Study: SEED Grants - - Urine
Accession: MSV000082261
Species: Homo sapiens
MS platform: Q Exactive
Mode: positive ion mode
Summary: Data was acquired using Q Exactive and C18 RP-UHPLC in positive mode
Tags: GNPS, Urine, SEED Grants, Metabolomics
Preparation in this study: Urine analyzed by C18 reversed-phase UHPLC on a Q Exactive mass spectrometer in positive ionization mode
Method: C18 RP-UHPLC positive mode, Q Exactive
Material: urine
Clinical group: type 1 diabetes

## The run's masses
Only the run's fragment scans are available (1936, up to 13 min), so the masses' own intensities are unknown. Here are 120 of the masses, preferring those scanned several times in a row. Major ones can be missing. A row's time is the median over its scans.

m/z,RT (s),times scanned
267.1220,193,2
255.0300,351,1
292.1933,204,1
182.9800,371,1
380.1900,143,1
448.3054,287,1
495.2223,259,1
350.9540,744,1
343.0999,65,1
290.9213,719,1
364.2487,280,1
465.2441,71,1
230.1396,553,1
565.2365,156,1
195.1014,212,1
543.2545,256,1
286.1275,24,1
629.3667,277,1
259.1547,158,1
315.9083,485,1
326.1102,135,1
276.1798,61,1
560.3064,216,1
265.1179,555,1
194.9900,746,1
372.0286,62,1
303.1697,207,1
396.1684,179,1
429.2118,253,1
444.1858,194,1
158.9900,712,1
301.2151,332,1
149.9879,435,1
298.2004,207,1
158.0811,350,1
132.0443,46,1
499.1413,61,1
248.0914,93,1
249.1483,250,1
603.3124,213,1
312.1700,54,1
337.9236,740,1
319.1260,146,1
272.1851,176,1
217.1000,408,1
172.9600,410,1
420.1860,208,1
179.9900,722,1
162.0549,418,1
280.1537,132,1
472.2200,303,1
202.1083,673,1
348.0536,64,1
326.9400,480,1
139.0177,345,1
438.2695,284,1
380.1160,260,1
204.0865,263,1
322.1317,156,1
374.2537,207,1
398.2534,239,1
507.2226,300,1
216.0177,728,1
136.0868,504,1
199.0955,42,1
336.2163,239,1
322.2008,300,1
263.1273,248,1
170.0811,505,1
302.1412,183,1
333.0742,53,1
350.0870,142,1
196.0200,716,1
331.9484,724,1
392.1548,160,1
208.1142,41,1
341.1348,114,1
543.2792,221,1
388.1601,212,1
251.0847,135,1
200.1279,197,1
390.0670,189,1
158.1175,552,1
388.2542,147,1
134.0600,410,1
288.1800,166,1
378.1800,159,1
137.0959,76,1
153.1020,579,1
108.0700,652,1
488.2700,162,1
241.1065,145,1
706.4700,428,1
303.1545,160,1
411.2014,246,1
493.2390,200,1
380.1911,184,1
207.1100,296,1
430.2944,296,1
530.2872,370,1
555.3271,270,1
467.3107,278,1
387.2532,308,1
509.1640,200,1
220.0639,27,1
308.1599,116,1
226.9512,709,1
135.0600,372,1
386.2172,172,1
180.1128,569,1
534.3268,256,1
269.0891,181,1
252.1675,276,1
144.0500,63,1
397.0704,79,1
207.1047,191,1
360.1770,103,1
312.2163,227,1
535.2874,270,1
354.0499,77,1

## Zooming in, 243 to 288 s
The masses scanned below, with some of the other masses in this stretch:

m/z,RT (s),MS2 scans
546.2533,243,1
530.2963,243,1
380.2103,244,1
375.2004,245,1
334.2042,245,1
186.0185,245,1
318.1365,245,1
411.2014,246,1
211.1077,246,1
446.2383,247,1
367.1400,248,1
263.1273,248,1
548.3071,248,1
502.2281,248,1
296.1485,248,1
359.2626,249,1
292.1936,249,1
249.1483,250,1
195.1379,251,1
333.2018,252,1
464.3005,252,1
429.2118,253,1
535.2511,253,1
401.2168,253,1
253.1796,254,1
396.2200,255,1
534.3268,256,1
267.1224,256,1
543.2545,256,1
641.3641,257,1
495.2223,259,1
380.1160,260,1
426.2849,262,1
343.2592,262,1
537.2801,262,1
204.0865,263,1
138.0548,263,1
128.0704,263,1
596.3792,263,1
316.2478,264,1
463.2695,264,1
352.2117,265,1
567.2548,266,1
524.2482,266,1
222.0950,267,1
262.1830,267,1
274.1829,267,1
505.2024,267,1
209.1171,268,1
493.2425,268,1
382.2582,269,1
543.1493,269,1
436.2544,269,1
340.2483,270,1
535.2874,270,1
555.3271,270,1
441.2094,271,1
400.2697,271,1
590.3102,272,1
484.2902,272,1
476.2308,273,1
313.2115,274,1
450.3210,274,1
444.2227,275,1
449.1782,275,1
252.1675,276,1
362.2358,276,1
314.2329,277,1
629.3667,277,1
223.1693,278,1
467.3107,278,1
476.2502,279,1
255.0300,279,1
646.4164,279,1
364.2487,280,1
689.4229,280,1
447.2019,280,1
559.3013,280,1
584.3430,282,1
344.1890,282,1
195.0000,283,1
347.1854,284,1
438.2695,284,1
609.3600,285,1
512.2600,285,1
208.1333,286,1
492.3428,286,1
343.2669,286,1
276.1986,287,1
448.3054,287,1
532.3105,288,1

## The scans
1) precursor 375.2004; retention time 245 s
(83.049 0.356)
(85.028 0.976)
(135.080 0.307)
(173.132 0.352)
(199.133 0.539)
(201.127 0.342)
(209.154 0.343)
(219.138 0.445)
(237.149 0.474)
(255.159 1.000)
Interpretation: C18H31O8+; most likely C18H30O8 as [M+H]+. No structure assigned.
Peaks: 255.159 C14H23O4+; 237.149 C14H21O3+; 209.154 C13H21O2+; 201.127 C14H17O+; 199.133 C11H19O3+; 173.132 C13H17+; 135.080 C9H11O+; 85.028 C4H5O2+; 83.049 C5H7O+

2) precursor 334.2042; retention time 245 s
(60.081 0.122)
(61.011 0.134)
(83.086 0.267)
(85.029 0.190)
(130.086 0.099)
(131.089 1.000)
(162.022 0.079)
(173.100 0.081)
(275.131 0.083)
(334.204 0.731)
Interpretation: Ranked ion formulas (unconfirmed): C16H32NO4S+ 0.82. The first would be C16H31NO4S as [M+H]+. Under C16H32NO4S+: fragments: 275.131 C13H23O4S+, 173.100 C9H17OS+, 162.022 C5H8NO3S+, 131.089 C7H15S+, 130.086 C6H12NO2+, 85.029 C4H5O2+, 83.086 C6H11+, 61.011 C2H5S+, 60.081 C3H10N+.

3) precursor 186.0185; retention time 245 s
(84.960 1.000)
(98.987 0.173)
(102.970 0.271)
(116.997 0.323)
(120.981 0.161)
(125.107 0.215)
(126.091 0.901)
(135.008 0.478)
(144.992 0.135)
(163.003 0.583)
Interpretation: Not annotated.

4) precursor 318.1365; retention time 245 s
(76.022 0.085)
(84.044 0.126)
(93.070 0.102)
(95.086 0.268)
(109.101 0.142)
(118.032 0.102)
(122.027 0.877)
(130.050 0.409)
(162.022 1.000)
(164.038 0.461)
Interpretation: Tentative composition C14H24NO5S+.
Peaks: 164.038 C5H10NO3S+; 162.022 C5H8NO3S+; 130.050 C5H8NO3+; 122.027 C3H8NO2S+; 118.032 C4H8NOS+; 109.101 C8H13+; 95.086 C7H11+; 93.070 C7H9+; 84.044 C4H6NO+; 76.022 C2H6NS+

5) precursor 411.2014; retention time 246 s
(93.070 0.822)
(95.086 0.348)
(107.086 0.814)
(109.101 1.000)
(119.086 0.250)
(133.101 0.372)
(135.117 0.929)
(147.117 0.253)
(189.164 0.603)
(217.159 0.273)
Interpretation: Tentative composition C21H31O8+.
Peaks: 217.159 C15H21O+; 189.164 C14H21+; 147.117 C11H15+; 135.117 C10H15+; 133.101 C10H13+; 119.086 C9H11+; 109.101 C8H13+; 107.086 C8H11+; 95.086 C7H11+; 93.070 C7H9+

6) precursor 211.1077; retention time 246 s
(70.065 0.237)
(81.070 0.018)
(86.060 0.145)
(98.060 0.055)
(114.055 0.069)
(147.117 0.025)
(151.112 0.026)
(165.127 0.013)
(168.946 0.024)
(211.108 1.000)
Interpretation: [M+H]+ of C10H14N2O3; a weak lead is Cyclic-Pro-hyp, O=C1C2CC(O)CN2C(=O)C2CCCN12 or something close to it. Class: Carboxylic acids and derivatives.
Peaks: 211.108 C10H15N2O3+ precursor; 114.055 C5H8NO2+ loss of C5H7NO; 98.060 C5H8NO+; 86.060 C4H8NO+; 81.070 C6H9+; 70.065 C4H8N+

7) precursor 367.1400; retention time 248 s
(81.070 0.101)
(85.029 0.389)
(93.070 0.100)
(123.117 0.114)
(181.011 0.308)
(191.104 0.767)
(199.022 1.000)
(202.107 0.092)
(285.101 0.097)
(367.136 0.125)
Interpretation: Fragments with one fitting formula: 123.117 C9H15+, 93.070 C7H9+, 85.029 C4H5O2+, 81.070 C6H9+.

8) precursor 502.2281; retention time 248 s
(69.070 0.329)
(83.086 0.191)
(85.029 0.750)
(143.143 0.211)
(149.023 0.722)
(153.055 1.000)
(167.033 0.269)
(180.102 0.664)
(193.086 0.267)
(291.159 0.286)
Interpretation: Tentative composition C23H36NO11+.
Peaks: 291.159 C17H23O4+; 193.086 C11H13O3+; 180.102 C10H14NO2+; 167.033 C8H7O4+; 153.055 C8H9O3+; 149.023 C8H5O3+; 143.143 C9H19O+; 85.029 C4H5O2+; 83.086 C6H11+; 69.070 C5H9+

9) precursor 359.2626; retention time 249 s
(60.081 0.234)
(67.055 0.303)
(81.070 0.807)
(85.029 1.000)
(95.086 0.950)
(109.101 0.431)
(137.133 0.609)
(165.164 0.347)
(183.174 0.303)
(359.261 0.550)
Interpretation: Fragments with one fitting formula: 165.164 C12H21+, 137.133 C10H17+, 109.101 C8H13+, 95.086 C7H11+, 85.029 C4H5O2+, 81.070 C6H9+, 67.055 C5H7+, 60.081 C3H10N+. Often a marker: 85.029 (the acylcarnitine marker); isomers are possible.

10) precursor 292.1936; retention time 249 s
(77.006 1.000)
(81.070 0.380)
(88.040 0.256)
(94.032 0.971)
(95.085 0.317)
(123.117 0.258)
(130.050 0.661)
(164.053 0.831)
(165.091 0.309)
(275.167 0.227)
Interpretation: Mass differences fit NH3 to 275.167. Fragments with one fitting formula: 88.040 C3H6NO2+, 81.070 C6H9+.

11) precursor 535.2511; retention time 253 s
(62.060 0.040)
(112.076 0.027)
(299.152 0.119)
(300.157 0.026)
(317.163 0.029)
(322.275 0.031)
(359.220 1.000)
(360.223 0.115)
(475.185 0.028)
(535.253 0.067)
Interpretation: C26H40NaO10+; most likely C26H40O10 as [M+Na]+. No structure assigned. This scan alone may not settle the call.
Peaks: 535.253 C26H40NaO10+ precursor; 359.220 C20H32NaO4+

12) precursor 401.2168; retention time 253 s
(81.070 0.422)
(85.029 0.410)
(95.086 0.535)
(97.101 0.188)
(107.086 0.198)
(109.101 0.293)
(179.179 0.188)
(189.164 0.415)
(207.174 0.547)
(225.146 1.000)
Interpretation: The ion is C20H33O8+.
Peaks: 207.174 C14H23O+; 189.164 C14H21+; 179.179 C13H23+; 109.101 C8H13+; 107.086 C8H11+; 97.101 C7H13+; 95.086 C7H11+; 85.029 C4H5O2+; 81.070 C6H9+

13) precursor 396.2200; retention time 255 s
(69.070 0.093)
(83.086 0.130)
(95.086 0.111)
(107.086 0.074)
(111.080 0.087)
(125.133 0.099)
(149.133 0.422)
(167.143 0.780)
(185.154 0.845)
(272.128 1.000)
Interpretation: C17H34NO9+; most likely C17H30O9 as [M+NH4]+. No structure assigned.
Peaks: 185.154 C11H21O2+; 167.143 C11H19O+; 149.133 C11H17+; 125.133 C9H17+; 111.080 C7H11O+; 107.086 C8H11+; 95.086 C7H11+; 83.086 C6H11+; 69.070 C5H9+

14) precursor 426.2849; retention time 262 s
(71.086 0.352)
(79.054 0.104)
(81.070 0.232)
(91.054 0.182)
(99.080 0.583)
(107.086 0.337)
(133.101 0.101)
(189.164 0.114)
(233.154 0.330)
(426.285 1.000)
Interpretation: A weak lead: CAR 16:3;O2, C23H39NO6, [M+H]+.
Peaks: 426.285 C23H40NO6+ precursor; 233.154 C15H21O2+; 189.164 C14H21+; 133.101 C10H13+; 107.086 C8H11+; 99.080 C6H11O+; 91.054 C7H7+; 81.070 C6H9+; 79.054 C6H7+; 71.086 C5H11+

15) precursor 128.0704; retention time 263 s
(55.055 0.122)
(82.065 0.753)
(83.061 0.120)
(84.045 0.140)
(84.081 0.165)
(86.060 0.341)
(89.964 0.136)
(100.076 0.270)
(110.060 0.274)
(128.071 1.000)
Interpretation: The ion is C6H10NO2+.
Peaks: 128.071 C6H10NO2+ precursor; 110.060 C6H8NO+ loss of H2O; 100.076 C5H10NO+ loss of CO; 86.060 C4H8NO+ loss of C2H2O; 84.081 C5H10N+ loss of CO2; 84.045 C4H6NO+ loss of C2H4O; 82.065 C5H8N+ loss of CH2O2; 55.055 C4H7+ loss of C2H3NO2

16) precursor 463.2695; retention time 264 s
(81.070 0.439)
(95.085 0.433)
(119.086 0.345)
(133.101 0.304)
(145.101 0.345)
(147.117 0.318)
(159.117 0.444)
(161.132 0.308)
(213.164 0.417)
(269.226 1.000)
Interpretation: Tentative composition C26H39O7+.
Peaks: 269.226 C20H29+; 213.164 C16H21+; 161.132 C12H17+; 159.117 C12H15+; 147.117 C11H15+; 145.101 C11H13+; 133.101 C10H13+; 119.086 C9H11+; 95.085 C7H11+; 81.070 C6H9+

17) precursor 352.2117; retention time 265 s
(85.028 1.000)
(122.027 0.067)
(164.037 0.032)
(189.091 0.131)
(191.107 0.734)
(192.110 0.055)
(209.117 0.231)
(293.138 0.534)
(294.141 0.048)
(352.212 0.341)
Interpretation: The ion is C19H30NO5+.
Peaks: 352.212 C19H30NO5+ precursor; 293.138 C16H21O5+ loss of C3H9N; 209.117 C12H17O3+; 191.107 C12H15O2+; 189.091 C12H13O2+; 85.028 C4H5O2+

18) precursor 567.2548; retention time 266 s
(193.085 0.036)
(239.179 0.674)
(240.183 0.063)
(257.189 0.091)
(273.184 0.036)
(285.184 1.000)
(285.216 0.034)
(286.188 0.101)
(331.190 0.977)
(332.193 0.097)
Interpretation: Ranked ion formulas (unconfirmed): C27H39N2O11+ 0.26.

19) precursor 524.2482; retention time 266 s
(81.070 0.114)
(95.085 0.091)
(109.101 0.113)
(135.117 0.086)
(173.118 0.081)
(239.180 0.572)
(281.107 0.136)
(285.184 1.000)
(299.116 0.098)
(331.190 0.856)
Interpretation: C26H38NO10+; most likely C26H34O10 as [M+NH4]+. No structure assigned.
Peaks: 331.190 C20H27O4+; 285.184 C19H25O2+; 239.180 C18H23+; 173.118 C9H17O3+; 135.117 C10H15+; 109.101 C8H13+; 95.085 C7H11+; 81.070 C6H9+

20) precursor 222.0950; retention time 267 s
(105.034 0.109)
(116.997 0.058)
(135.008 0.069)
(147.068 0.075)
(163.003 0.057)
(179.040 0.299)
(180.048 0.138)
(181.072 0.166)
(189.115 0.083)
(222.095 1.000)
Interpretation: Tentative composition C12H16NOS+. This spectrum alone may not be enough to confirm it.
Peaks: 222.095 C12H16NOS+ precursor; 189.115 C12H15NO+•; 180.048 C9H10NOS+ loss of C3H6; 179.040 C9H9NOS+•; 147.068 C9H9NO+•; 105.034 C7H5O+

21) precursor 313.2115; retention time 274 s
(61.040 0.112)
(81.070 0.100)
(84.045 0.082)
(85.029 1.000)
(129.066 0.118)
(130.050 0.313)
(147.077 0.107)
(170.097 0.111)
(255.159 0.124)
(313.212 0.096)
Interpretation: Tentative composition C16H29N2O4+. Another ion of the same compound would help confirm this.
Peaks: 313.212 C16H29N2O4+ precursor; 255.159 C14H23O4+ loss of C2H6N2; 170.097 C12H12N+; 147.077 C5H11N2O3+; 130.050 C5H8NO3+; 129.066 C5H9N2O2+; 85.029 C4H5O2+; 84.045 C4H6NO+; 81.070 C6H9+

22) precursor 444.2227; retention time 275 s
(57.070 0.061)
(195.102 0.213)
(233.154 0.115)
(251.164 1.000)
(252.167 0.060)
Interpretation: C21H34NO9+; most likely C21H30O9 as [M+NH4]+. No structure assigned. Class: Organooxygen compounds.
Possible structures for C21H30O9 [M+NH4]+ (probability): CC(C)(C)c1cc(C(=O)OC2OC(C(=O)O)C(O)C(O)C2O)cc(C(C)(C)C)c1O (in silico) (0.09); CC(C)(C)c1cc(C(=O)O)cc(C(C)(C)C)c1OC1OC(C(=O)O)C(O)C(O)C1O (in silico) (0.03); none of these (0.88)
Peaks: 251.164 C15H23O3+; 233.154 C15H21O2+; 195.102 C11H15O3+; 57.070 C4H9+

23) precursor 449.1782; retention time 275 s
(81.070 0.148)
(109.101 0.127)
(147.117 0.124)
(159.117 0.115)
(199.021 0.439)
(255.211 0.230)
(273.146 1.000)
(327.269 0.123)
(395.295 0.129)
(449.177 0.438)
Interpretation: Appears at about the same time as scan 22, and together they fit one molecule, C21H30O9, as [M+NH4]+ there and [M+Na]+ here. The ion is then C21H30NaO9+.
Peaks: 449.177 C21H30NaO9+ precursor; 273.146 C15H22NaO3+; 199.021 C6H8NaO6+; 159.117 C12H15+; 147.117 C11H15+; 109.101 C8H13+; 81.070 C6H9+

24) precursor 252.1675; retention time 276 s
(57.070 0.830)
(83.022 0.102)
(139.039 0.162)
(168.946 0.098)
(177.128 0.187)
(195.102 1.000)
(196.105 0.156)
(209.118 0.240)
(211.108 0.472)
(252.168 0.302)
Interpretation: Fragments with one fitting formula: 57.070 C4H9+.

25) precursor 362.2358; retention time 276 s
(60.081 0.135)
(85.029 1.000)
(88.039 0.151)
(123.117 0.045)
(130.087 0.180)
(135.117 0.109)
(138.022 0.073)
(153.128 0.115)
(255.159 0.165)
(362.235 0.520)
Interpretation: Tentative composition C18H36NO4S+. Class: Fatty Acyls.
Possible structures for C18H36NO4S [M]+ (probability): C[N+](C)(C)CC(CC(=O)O)OC(=O)CCCCCCCCCCS (in silico) (0.08); CSCCCCCCCCCC(=O)OC(CC(=O)O)C[N+](C)(C)C (in silico) (0.08); none of these (0.84)
Peaks: 362.235 C18H36NO4S+ precursor; 255.159 C14H23O4+; 153.128 C10H17O+; 138.022 C3H8NO3S+; 135.117 C10H15+; 130.087 C6H12NO2+; 123.117 C9H15+; 88.039 C3H6NO2+; 85.029 C4H5O2+; 60.081 C3H10N+

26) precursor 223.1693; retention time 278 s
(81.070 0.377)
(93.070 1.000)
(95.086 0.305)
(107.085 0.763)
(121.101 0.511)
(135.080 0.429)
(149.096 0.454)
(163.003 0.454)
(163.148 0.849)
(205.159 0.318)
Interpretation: The ion is C14H23O2+.
Peaks: 205.159 C14H21O+ loss of H2O; 163.148 C12H19+ loss of C2H4O2; 149.096 C10H13O+ loss of C4H10O; 135.080 C9H11O+ loss of C5H12O; 121.101 C9H13+; 107.085 C8H11+; 95.086 C7H11+; 93.070 C7H9+; 81.070 C6H9+

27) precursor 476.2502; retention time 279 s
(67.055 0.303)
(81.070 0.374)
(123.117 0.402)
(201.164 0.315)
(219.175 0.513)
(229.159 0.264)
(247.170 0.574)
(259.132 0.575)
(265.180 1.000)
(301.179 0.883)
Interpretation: C22H38NO10+; most likely C22H34O10 as [M+NH4]+. No structure assigned.
Peaks: 301.179 C19H25O3+; 265.180 C16H25O3+; 259.132 C16H19O3+; 247.170 C16H23O2+; 229.159 C16H21O+; 219.175 C15H23O+; 201.164 C15H21+; 123.117 C9H15+; 81.070 C6H9+; 67.055 C5H7+

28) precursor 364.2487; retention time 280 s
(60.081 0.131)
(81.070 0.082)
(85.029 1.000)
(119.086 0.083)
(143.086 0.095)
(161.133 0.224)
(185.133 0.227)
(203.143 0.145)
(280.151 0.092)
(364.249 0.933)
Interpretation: [M+H]+ of CAR 14:4, C21H33NO4 (rule-based lipid annotation). The chain is known only by its carbons and double bonds.
Peaks: 364.249 C21H34NO4+ precursor; 203.143 C14H19O+; 185.133 C14H17+; 161.133 C12H17+; 143.086 C11H11+; 119.086 C9H11+; 85.029 C4H5O2+; 81.070 C6H9+; 60.081 C3H10N+

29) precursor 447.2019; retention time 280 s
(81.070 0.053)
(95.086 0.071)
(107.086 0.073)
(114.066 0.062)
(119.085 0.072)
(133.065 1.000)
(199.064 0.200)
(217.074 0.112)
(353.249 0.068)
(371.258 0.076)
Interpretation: Fragments with one fitting formula: 119.085 C9H11+, 114.066 C4H8N3O+, 107.086 C8H11+, 95.086 C7H11+, 81.070 C6H9+.

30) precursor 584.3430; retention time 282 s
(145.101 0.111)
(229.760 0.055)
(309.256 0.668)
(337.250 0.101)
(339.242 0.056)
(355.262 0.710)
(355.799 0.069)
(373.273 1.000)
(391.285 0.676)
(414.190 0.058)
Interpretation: C30H50NO10+; most likely C30H46O10 as [M+NH4]+. No structure assigned. Class: Steroids and steroid derivatives.
Peaks: 391.285 C24H39O4+; 373.273 C24H37O3+; 355.262 C24H35O2+; 145.101 C11H13+

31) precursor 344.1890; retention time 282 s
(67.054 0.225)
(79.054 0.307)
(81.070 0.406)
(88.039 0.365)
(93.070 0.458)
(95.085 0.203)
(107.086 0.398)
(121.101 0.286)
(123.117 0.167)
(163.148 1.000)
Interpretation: Tentative composition C17H30NO4S+.
Peaks: 163.148 C12H19+; 123.117 C9H15+; 121.101 C9H13+; 107.086 C8H11+; 95.085 C7H11+; 93.070 C7H9+; 88.039 C3H6NO2+; 81.070 C6H9+; 79.054 C6H7+; 67.054 C5H7+

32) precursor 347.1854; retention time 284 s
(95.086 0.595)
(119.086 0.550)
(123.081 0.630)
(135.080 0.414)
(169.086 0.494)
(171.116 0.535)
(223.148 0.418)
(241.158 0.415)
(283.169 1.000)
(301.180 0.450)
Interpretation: The ion is C20H27O5+.
Peaks: 301.180 C19H25O3+ loss of CH2O2; 283.169 C19H23O2+ loss of CH2O2 + H2O; 241.158 C17H21O+; 223.148 C17H19+; 171.116 C13H15+; 169.086 C9H13O3+; 135.080 C9H11O+; 123.081 C8H11O+; 119.086 C9H11+; 95.086 C7H11+

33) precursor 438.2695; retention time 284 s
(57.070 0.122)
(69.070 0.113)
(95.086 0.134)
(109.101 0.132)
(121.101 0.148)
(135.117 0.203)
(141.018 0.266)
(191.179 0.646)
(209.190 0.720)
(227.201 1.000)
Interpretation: C20H40NO9+; most likely C20H36O9 as [M+NH4]+. No structure assigned. Class: Fatty Acyls.
Peaks: 227.201 C14H27O2+; 209.190 C14H25O+; 191.179 C14H23+; 141.018 C6H5O4+; 135.117 C10H15+; 121.101 C9H13+; 109.101 C8H13+; 95.086 C7H11+; 69.070 C5H9+; 57.070 C4H9+

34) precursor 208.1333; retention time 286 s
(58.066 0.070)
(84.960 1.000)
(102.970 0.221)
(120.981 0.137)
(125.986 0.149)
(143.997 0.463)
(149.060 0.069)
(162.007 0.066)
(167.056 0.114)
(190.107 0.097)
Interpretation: Tentative composition C12H18NO2+. Much of the strong signal is not assigned to this ion.

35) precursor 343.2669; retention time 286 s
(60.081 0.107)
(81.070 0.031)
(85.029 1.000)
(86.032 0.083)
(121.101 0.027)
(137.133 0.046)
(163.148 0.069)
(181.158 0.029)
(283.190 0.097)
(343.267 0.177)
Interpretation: The ion is C19H36NO4+. Class: Fatty Acyls. What was isolated is the M+1 isotope of that ion.

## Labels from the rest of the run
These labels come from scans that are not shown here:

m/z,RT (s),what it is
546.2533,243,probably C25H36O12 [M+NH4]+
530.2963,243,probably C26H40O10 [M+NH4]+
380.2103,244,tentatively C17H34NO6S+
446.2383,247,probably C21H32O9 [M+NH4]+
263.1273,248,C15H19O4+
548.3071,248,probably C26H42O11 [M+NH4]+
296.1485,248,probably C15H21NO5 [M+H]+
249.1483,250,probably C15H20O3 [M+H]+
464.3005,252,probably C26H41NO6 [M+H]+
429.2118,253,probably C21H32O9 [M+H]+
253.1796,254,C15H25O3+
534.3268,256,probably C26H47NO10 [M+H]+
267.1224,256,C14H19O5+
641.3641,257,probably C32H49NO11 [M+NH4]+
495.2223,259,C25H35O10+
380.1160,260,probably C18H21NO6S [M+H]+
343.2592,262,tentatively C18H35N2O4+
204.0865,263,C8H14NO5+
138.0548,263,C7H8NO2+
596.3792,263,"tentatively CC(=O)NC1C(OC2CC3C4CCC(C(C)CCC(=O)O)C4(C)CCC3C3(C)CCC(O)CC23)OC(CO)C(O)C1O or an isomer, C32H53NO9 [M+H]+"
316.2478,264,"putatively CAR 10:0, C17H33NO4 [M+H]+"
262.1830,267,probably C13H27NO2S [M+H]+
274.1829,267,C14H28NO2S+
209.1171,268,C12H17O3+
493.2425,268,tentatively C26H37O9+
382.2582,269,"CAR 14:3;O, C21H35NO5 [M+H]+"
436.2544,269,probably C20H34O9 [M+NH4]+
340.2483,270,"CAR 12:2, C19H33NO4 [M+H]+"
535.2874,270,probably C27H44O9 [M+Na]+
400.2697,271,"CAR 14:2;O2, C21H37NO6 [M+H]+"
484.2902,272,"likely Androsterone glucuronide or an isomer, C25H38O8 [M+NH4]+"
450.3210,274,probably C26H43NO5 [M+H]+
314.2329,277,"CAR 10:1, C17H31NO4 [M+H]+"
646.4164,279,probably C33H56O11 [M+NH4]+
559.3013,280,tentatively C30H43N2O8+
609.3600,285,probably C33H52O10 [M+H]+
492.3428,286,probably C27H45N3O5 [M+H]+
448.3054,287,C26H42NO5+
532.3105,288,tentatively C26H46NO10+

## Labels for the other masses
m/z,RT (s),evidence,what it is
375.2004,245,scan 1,probably C18H30O8 [M+H]+
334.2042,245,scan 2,unassigned
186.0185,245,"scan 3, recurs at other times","unassigned (perhaps background, or a peak's tail)"
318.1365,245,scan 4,tentatively C14H24NO5S+
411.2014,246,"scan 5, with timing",probably [M+H-H2O]+ of the molecule that gives 446.2383 (C21H32O9)
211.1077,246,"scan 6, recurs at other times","tentatively Cyclic-Pro-hyp or an isomer, C10H14N2O3 [M+H]+ (perhaps background, or a peak's tail)"
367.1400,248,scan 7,unassigned
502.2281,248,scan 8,tentatively C23H36NO11+
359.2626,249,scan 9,unassigned
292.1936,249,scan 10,unassigned
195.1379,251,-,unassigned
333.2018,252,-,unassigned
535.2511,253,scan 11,probably C26H40O10 [M+Na]+
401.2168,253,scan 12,C20H33O8+
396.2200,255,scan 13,probably C17H30O9 [M+NH4]+
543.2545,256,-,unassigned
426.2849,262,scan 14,"tentatively CAR 16:3;O2, C23H39NO6 [M+H]+"
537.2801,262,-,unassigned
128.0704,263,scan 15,C6H10NO2+
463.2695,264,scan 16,tentatively C26H39O7+
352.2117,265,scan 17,C19H30NO5+
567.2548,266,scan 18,unassigned
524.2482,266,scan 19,probably C26H34O10 [M+NH4]+
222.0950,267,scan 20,tentatively C12H16NOS+
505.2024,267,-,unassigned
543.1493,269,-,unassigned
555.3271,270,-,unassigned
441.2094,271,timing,probably [M+Na]+ of the molecule that gives 436.2544 (C20H34O9)
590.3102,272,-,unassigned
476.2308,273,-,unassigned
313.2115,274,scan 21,tentatively C16H29N2O4+
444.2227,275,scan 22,probably C21H30O9 [M+NH4]+
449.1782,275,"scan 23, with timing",probably [M+Na]+ of the molecule that gives 444.2227 (C21H30O9)
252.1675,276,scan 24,unassigned
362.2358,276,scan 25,tentatively C18H36NO4S+
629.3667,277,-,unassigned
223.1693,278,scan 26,C14H23O2+
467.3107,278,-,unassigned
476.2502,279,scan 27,probably C22H34O10 [M+NH4]+
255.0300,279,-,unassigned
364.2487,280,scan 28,"CAR 14:4, C21H33NO4 [M+H]+"
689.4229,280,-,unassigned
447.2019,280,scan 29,unassigned
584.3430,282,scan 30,probably C30H46O10 [M+NH4]+
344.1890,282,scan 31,tentatively C17H30NO4S+
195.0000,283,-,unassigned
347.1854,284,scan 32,C20H27O5+
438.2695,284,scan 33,probably C20H36O9 [M+NH4]+
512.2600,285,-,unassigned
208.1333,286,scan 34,tentatively C12H18NO2+ (the spectrum may be mixed)
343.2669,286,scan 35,perhaps an isotope peak of C19H36NO4+
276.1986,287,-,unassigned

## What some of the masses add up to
- At 247 s, 2 masses probably come from one molecule, C21H32O9: 446.2383 [M+NH4]+ and 411.2014 [M+H-H2O]+.
- At 269 s, 2 masses probably come from one molecule, C20H34O9: 436.2544 [M+NH4]+ and 441.2094 [M+Na]+.
- At 275 s, 2 masses probably come from one molecule, C21H30O9: 444.2227 [M+NH4]+ and 449.1782 [M+Na]+.